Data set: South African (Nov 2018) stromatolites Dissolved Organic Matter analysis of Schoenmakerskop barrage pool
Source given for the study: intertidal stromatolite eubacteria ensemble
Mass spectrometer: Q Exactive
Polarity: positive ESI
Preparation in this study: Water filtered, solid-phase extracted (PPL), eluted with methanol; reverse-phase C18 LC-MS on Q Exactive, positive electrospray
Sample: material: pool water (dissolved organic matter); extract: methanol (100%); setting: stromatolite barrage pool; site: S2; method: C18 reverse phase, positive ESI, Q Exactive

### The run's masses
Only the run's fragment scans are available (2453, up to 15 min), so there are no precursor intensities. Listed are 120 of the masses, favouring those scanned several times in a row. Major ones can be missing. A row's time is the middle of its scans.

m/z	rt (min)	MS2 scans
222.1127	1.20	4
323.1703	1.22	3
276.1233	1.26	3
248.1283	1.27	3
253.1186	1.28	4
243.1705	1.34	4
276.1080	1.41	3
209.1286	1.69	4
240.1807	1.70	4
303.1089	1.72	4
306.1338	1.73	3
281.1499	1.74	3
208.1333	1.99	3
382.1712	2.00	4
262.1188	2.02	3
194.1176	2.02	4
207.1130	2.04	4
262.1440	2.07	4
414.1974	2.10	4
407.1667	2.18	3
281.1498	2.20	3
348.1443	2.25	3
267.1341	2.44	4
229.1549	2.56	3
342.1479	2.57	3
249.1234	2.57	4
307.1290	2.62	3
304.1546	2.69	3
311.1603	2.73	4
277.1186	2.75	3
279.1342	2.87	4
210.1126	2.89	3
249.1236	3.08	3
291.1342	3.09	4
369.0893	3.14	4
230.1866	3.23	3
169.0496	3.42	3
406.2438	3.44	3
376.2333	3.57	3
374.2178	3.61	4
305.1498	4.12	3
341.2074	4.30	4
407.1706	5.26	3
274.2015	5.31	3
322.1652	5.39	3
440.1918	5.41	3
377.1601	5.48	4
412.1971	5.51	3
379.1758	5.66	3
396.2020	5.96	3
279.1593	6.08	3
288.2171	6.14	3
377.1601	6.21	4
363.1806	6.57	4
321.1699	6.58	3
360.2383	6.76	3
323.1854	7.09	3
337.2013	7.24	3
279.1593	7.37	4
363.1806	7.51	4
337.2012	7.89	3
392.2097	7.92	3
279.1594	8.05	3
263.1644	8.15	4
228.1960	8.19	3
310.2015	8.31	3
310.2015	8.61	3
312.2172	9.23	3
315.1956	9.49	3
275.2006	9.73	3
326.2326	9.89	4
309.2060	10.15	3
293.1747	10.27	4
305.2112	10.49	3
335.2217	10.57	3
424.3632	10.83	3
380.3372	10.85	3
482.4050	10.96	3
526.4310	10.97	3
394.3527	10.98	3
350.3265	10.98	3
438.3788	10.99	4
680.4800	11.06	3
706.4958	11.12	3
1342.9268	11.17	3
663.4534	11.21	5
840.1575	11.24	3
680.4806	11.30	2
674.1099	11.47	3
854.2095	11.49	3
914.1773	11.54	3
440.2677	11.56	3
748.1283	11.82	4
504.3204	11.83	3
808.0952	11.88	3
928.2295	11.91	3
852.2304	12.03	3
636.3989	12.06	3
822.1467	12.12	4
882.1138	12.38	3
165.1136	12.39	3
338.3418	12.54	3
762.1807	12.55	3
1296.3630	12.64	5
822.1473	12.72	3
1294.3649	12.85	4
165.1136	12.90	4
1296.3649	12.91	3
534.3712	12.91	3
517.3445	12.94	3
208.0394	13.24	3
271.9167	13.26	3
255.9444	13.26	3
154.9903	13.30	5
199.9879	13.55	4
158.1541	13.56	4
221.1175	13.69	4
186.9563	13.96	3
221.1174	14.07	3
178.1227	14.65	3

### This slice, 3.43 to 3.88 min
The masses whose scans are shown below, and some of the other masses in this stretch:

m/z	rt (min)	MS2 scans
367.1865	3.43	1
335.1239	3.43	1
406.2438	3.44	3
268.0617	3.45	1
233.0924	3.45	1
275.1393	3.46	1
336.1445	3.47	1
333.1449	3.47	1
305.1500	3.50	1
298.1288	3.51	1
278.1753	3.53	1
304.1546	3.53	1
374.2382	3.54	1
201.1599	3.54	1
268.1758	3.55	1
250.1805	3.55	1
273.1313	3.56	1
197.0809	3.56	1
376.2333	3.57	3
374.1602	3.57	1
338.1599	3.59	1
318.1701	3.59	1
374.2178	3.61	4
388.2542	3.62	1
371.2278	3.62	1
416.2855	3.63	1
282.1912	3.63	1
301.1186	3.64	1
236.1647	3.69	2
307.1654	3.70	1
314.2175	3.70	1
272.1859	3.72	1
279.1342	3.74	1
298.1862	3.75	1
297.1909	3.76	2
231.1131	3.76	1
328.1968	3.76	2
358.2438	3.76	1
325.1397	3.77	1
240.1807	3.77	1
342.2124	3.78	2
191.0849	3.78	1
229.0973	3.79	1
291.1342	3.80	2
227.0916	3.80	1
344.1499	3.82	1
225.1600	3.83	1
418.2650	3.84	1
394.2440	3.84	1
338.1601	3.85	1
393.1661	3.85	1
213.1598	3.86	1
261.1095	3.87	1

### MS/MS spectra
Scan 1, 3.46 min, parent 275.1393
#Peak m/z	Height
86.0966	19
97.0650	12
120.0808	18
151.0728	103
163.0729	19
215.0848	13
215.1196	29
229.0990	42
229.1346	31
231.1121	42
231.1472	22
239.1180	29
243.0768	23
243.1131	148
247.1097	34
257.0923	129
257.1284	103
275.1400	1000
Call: Composition C15H19N2O3+; not identified further.

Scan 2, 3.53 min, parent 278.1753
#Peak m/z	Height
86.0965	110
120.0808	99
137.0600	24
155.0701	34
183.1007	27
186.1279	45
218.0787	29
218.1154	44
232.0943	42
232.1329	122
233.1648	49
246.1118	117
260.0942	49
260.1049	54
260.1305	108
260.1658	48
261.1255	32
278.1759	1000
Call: Tentative composition C16H24NO3+.

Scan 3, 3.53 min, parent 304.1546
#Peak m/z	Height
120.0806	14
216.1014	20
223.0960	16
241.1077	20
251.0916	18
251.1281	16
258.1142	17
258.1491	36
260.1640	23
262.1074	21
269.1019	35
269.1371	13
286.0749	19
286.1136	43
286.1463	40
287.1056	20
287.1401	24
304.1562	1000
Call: Neutral losses: C3H6 to 262.1074, CO2 to 260.1640, CH2O2 to 258.1491. Small ions: 120.0806 C8H10N+. Possible markers: 120.0806 (phenylalanine immonium).

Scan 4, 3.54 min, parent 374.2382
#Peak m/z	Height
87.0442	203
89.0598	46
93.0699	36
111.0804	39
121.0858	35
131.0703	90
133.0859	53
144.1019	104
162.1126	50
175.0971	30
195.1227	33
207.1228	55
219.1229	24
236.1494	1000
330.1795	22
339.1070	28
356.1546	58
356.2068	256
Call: Composition C15H36NO9+; not identified further. This scan alone may not settle the call.

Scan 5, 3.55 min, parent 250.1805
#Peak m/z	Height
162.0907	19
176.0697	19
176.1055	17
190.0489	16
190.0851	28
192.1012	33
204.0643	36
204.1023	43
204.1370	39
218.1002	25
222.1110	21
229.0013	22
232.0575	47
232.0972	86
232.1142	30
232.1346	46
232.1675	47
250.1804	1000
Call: Tentative composition C15H24NO2+.

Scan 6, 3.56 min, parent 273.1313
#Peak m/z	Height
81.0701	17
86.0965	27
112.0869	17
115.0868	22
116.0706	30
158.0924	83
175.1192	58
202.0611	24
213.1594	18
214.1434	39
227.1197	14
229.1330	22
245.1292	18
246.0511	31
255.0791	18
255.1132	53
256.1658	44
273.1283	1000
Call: Small ions: 158.0924 C6H12N3O2+, 116.0706 C5H10NO2+, 115.0868 C5H11N2O+, 112.0869 C5H10N3+, 86.0965 C5H12N+, 81.0701 C6H9+. Possible markers: 86.0965 (leucine or isoleucine immonium).

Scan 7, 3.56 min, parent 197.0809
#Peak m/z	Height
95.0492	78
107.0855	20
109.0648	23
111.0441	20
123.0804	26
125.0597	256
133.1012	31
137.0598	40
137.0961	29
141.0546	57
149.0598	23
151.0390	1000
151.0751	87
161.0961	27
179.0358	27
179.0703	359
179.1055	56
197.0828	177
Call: Tentatively beta-Hydroxypropiovanillone, COc1cc(C(=O)CCO)ccc1O (C10H12O4, [M+H]+). Confidence 0.58. Class: Organooxygen compounds.
Peak formulas, by exact mass:
- 95.0492: C6H7O+
- 125.0597: C7H9O2+ (C3H4O2 lost)
- 141.0546: C7H9O3+ (C3H4O lost)
- 151.0390: C8H7O3+ (C2H6O lost)
- 151.0751: C9H11O2+ (CH2O2 lost)
- 179.0703: C10H11O3+ (H2O lost)
- 197.0828: precursor
Candidates for C10H12O4 [M+H]+, with the chance of each:
- beta-Hydroxypropiovanillone, COc1cc(C(=O)CCO)ccc1O: 0.58
- 3-hydroxy-1-(3-hydroxy-4-methoxyphenyl)propan-1-one, COc1ccc(C(=O)CCO)cc1O: 0.03
- not listed: 0.39

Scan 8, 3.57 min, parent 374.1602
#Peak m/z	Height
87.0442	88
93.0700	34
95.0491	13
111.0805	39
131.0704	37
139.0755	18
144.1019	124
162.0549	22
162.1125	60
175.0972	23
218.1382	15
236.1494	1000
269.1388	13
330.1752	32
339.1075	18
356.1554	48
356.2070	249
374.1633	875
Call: Tentative formulas, best first: C20H24NO6+ 0.49. Small ions: 162.1125 C7H16NO3+, 144.1019 C7H14NO2+, 87.0442 C4H7O2+.

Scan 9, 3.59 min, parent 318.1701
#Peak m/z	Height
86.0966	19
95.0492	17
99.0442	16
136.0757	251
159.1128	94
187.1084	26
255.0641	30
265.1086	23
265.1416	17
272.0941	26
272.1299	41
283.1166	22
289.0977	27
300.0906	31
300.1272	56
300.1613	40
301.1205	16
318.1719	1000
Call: Small ions: 159.1128 C7H15N2O2+, 136.0757 C8H10NO+, 99.0442 C5H7O2+, 95.0492 C6H7O+, 86.0966 C5H12N+. Possible markers: 136.0757 (tyrosine immonium).

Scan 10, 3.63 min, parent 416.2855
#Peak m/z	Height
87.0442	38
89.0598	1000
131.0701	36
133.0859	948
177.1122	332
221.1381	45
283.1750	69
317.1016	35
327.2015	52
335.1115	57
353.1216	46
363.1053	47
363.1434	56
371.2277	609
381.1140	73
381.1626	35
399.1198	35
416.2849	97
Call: Likely formula C18H38O9 ([M+NH4]+, ion C18H42NO9+). Confidence 0.82. Class: Organooxygen compounds.
Peak formulas, by exact mass:
- 89.0598: C4H9O2+
- 133.0859: C6H13O3+
- 177.1122: C8H17O4+
- 221.1381: C10H21O5+
- 283.1750: C12H27O7+
- 327.2015: C14H31O8+ (C4H11NO lost)
- 371.2277: C16H35O9+ (C2H7N lost)
- 416.2849: precursor
Candidates for C18H38O9 [M+NH4]+, with the chance of each:
- 3,6,9,12,15,18,21,24-octaoxahexacosan-1-ol, CCOCCOCCOCCOCCOCCOCCOCCOCCO: 0.41
- not listed: 0.59

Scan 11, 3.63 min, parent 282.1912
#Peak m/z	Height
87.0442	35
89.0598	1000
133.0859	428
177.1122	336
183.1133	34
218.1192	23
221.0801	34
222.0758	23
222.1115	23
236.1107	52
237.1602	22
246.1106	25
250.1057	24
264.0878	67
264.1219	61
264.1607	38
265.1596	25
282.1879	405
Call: [M+NH4]+ of C12H24O6, probably 18-Crown-6, C1COCCOCCOCCOCCOCCO1. Confidence 0.77. Class: Organooxygen compounds.
Peak formulas, by exact mass:
- 89.0598: C4H9O2+
- 133.0859: C6H13O3+
- 177.1122: C8H17O4+
- 282.1879: precursor
Candidates for C12H24O6 [M+NH4]+, with the chance of each:
- 18-Crown-6, C1COCCOCCOCCOCCOCCO1: 0.77
- not listed: 0.23

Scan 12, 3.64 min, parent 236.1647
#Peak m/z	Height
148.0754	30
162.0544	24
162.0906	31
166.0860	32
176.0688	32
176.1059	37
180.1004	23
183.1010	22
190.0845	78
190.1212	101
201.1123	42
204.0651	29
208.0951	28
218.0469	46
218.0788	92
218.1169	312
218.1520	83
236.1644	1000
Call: Tentative composition C14H22NO2+.

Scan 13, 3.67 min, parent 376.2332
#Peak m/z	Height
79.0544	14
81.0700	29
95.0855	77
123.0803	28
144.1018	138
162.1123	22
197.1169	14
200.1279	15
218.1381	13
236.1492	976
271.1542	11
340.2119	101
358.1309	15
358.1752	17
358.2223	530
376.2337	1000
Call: A weak lead: LDGTS 8:1;O, C18H33NO7, [M+H]+. Confidence 0.66.
Peak formulas, by exact mass:
- 95.0855: C7H11+
- 144.1018: C7H14NO2+
- 236.1492: C10H22NO5+
- 340.2119: C18H30NO5+ (2 H2O lost)
- 358.2223: C18H32NO6+ (H2O lost)
- 376.2337: precursor

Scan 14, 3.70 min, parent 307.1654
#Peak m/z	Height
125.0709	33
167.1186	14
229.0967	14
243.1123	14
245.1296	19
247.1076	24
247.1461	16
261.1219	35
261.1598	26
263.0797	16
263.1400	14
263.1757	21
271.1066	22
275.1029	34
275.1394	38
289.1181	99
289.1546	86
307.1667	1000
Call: Likely formula C16H22N2O4 ([M+H]+, ion C16H23N2O4+). Confidence 0.71.
Peak formulas, by exact mass:
- 125.0709: C6H9N2O+
- 167.1186: C9H15N2O+
- 229.0967: C13H13N2O2+
- 243.1123: C14H15N2O2+
- 247.1076: C13H15N2O3+ (C3H8O lost)
- 261.1598: C15H21N2O2+ (CH2O2 lost)
- 263.1400: C14H19N2O3+ (C2H4O lost)
- 263.1757: C15H23N2O2+ (CO2 lost)
- 275.1394: C15H19N2O3+ (CH4O lost)
- 289.1546: C16H21N2O3+ (H2O lost)
- 307.1667: precursor

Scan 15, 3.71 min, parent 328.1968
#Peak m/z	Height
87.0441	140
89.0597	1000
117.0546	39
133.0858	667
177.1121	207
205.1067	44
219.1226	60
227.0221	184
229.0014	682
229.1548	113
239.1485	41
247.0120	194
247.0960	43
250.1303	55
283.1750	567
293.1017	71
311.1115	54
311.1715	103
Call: Tentatively O=COCCOCCOCCOCCOCCOCCO (C13H26O8, [M+NH4]+). Confidence 0.67.
Peak formulas, by exact mass:
- 87.0441: C4H7O2+
- 89.0597: C4H9O2+
- 133.0858: C6H13O3+
- 177.1121: C8H17O4+
- 219.1226: C10H19O5+
- 239.1485: C10H23O6+ (C3H7NO2 lost)
- 283.1750: C12H27O7+ (CH3NO lost)
Candidates for C13H26O8 [M+NH4]+, with the chance of each:
- O=COCCOCCOCCOCCOCCOCCO: 0.67
- not listed: 0.33

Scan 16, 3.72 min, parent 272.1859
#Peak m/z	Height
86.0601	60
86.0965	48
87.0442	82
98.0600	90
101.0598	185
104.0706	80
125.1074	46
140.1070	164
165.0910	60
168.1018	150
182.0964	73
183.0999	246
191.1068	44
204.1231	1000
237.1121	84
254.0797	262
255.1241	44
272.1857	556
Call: Tentative composition C14H26NO4+. Confidence 0.80.
Peak formulas, by exact mass:
- 86.0601: C4H8NO+
- 86.0965: C5H12N+
- 87.0442: C4H7O2+
- 98.0600: C5H8NO+
- 101.0598: C5H9O2+
- 104.0706: C4H10NO2+
- 140.1070: C8H14NO+
- 168.1018: C9H14NO2+
- 191.1068: C12H15O2+
- 204.1231: C9H18NO4+ (C5H8 lost)
- 272.1857: precursor

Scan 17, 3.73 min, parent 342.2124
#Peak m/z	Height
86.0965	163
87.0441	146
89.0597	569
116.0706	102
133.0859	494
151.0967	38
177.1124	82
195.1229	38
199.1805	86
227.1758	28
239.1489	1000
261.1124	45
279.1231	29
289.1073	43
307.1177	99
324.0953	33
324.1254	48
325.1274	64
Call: Likely formula C14H28O8 ([M+NH4]+, ion C14H32NO8+). Confidence 0.81.
Peak formulas, by exact mass:
- 87.0441: C4H7O2+
- 89.0597: C4H9O2+
- 133.0859: C6H13O3+
- 177.1124: C8H17O4+
- 239.1489: C10H23O6+
Candidates for C14H28O8 [M+NH4]+, with the chance of each:
- COC(=O)CCOCCOCCOCCOCCOCCO: 0.05
- CC(C)(OCCOCCOCCOCCOCCO)C(=O)O (in silico): 0.04
- formylmethyl hexaethylene glycol, O=CCOCCOCCOCCOCCOCCOCCO: 0.03
- not listed: 0.88

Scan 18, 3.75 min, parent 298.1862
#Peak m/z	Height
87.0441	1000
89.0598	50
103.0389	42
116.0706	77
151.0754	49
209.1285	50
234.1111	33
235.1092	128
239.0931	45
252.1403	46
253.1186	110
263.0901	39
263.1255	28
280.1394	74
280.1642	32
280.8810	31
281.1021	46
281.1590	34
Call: Likely formula C12H24O7 ([M+NH4]+, ion C12H28NO7+). This scan alone may not settle the call. Confidence 0.93.
Peak formulas, by exact mass:
- 87.0441: C4H7O2+
- 89.0598: C4H9O2+
- 103.0389: C4H7O3+
- 151.0754: C9H11O2+

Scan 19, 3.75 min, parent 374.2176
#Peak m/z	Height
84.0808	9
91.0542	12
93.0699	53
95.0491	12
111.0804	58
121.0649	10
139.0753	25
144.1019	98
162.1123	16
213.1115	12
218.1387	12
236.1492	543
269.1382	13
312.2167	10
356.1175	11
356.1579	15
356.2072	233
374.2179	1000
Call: A weak lead: LDGTS 8:2;O, C18H31NO7, [M+H]+. Confidence 0.54.
Peak formulas, by exact mass:
- 93.0699: C7H9+
- 111.0804: C7H11O+
- 139.0753: C8H11O2+
- 144.1019: C7H14NO2+
- 236.1492: C10H22NO5+
- 356.2072: C18H30NO6+ (H2O lost)
- 374.2179: precursor

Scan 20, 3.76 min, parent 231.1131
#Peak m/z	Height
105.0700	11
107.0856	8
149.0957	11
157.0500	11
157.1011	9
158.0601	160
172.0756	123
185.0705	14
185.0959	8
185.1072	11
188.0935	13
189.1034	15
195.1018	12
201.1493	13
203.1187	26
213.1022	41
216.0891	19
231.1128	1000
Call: Composition C13H15N2O2+; not identified further. Confidence 0.99.
Peak formulas, by exact mass:
- 105.0700: C8H9+
- 107.0856: C8H11+
- 149.0957: C10H13O+ (C3H2N2O lost)
- 157.1011: C12H13+ (CH2N2O2 lost)
- 158.0601: C10H8NO+ (C3H7NO lost)
- 172.0756: C11H10NO+ (C2H5NO lost)
- 185.0705: C11H9N2O+ (C2H6O lost)
- 185.1072: C12H13N2+ (CH2O2 lost)
- 203.1187: C12H15N2O+ (CO lost)
- 213.1022: C13H13N2O+ (H2O lost)
- 216.0891: C12H12N2O2+•
- 231.1128: precursor

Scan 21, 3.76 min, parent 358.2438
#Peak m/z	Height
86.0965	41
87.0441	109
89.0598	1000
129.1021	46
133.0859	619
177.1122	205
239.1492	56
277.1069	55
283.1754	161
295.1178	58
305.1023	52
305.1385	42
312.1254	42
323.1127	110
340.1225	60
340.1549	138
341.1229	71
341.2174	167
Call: Likely formula C15H32O8 ([M+NH4]+, ion C15H36NO8+). Confidence 0.97. Class: Organooxygen compounds.
Peak formulas, by exact mass:
- 87.0441: C4H7O2+
- 89.0598: C4H9O2+
- 133.0859: C6H13O3+
- 177.1122: C8H17O4+
- 239.1492: C10H23O6+
- 283.1754: C12H27O7+ (C3H9NO lost)
- 341.2174: C15H33O8+ (NH3 lost)
Candidates for C15H32O8 [M+NH4]+, with the chance of each:
- COCCOCCOCCOCCOCCOCCOCCO: 0.08
- OCCCOCCOCCOCCOCCOCCOCCO: 0.05
- not listed: 0.87

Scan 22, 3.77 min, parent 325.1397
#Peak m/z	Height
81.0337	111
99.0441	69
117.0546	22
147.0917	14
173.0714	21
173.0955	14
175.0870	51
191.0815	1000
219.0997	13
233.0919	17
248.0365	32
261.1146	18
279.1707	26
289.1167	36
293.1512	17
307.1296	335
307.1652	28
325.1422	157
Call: [M+H]+ of C15H20N2O6, probably Quinoxalinedione + 2Methyl +, Cc1cc2[nH]c(=O)c(=O)n(CC(O)C(O)C(O)CO)c2cc1C. Confidence 0.83.
Peak formulas, by exact mass:
- 81.0337: C5H5O+
- 99.0441: C5H7O2+
- 175.0870: C10H11N2O+
- 191.0815: C10H11N2O2+ from *n1c(=O)c(=O)[nH]c2cc(C)c(C)cc21
- 307.1296: C15H19N2O5+ (H2O lost)
- 325.1422: precursor
Candidates for C15H20N2O6 [M+H]+, with the chance of each:
- Quinoxalinedione + 2Methyl +, Cc1cc2[nH]c(=O)c(=O)n(CC(O)C(O)C(O)CO)c2cc1C: 0.83
- not listed: 0.17

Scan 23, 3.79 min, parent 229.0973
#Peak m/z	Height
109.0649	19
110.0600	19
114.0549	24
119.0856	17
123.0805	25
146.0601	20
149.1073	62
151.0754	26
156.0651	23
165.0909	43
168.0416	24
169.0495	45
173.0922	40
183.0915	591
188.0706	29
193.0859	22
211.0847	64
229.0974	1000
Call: Composition C13H13N2O2+; not identified further. Confidence 1.00.
Peak formulas, by exact mass:
- 114.0549: C5H8NO2+
- 151.0754: C9H11O2+ (C4H2N2 lost)
- 183.0915: C12H11N2+ (CH2O2 lost)
- 188.0706: C11H10NO2+ (C2H3N lost)
- 229.0974: precursor

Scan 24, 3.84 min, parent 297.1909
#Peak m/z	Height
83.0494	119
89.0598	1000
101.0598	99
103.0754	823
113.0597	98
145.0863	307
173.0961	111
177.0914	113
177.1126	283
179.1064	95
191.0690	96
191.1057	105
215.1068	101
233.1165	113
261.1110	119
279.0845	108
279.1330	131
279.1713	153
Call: Tentative formulas, best first: C13H29O7+ 0.46. Small ions: 103.0754 C5H11O2+, 89.0598 C4H9O2+, 83.0494 C5H7O+. Possible markers: 89.0598 (polyethylene glycol unit).

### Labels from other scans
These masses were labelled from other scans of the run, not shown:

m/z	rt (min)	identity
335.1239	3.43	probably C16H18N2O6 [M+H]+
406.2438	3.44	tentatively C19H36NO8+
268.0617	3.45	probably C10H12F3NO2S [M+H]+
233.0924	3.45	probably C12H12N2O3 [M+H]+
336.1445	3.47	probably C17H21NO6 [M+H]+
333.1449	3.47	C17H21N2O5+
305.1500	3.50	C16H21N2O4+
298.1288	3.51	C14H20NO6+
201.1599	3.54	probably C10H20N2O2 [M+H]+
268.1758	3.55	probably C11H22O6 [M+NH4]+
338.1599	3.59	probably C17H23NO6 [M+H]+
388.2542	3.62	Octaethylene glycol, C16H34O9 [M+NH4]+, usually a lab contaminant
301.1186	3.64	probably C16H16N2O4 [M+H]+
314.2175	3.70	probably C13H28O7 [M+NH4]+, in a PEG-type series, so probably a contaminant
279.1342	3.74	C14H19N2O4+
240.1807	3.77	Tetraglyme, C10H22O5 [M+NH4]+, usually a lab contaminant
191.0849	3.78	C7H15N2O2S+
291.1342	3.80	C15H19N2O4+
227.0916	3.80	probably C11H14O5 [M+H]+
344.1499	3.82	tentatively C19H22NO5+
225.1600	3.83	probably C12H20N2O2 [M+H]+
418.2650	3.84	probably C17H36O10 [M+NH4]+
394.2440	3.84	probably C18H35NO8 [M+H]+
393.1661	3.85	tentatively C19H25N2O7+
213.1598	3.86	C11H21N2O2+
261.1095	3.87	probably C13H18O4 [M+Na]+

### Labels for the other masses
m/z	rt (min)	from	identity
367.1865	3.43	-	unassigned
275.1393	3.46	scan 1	probably C15H19N2O3+
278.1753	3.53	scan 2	tentatively C16H24NO3+
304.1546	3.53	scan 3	unassigned
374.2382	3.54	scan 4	probably C15H36NO9+
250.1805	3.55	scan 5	tentatively C15H24NO2+
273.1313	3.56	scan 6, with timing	probably [M+Na]+ of the molecule that gives 268.1758 (C11H22O6)
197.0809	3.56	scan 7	tentatively beta-Hydroxypropiovanillone, C10H12O4 [M+H]+
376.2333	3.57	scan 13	tentatively LDGTS 8:1;O, C18H33NO7 [M+H]+
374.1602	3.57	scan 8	unassigned
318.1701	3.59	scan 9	unassigned
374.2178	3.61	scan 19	tentatively LDGTS 8:2;O, C18H31NO7 [M+H]+
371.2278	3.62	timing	probably [M+H]+ of the molecule that gives 388.2542 (Octaethylene glycol), usually a lab contaminant
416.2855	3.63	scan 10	probably C18H38O9 [M+NH4]+, in a PEG-type series, so probably a contaminant
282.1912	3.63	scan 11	likely 18-Crown-6, C12H24O6 [M+NH4]+, usually a lab contaminant
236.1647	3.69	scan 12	tentatively C14H22NO2+
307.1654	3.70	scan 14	probably C16H22N2O4 [M+H]+
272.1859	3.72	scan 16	tentatively C14H26NO4+
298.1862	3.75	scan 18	probably C12H24O7 [M+NH4]+
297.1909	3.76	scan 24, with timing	probably [M+H]+ of the molecule that gives 314.2175 (C13H28O7), in a PEG-type series, so probably a contaminant
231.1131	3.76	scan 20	C13H15N2O2+
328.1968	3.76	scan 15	tentatively O=COCCOCCOCCOCCOCCOCCO, C13H26O8 [M+NH4]+, usually a lab contaminant
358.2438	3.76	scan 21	probably C15H32O8 [M+NH4]+, in a PEG-type series, so probably a contaminant
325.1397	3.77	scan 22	likely Quinoxalinedione + 2Methyl +, C15H20N2O6 [M+H]+
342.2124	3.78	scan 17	probably C14H28O8 [M+NH4]+
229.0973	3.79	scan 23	C13H13N2O2+
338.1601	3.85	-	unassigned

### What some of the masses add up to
- At 3.55 min, 2 masses probably come from one molecule, C11H22O6: 268.1758 [M+NH4]+ and 273.1313 [M+Na]+.
- At 3.62 min, 2 masses probably come from one molecule, Octaethylene glycol (C16H34O9), usually a lab contaminant: 388.2542 [M+NH4]+ and 371.2278 [M+H]+.
- At 3.70 min, 2 masses probably come from one molecule, C13H28O7, in a PEG-type series, so probably a contaminant: 314.2175 [M+NH4]+ and 297.1909 [M+H]+.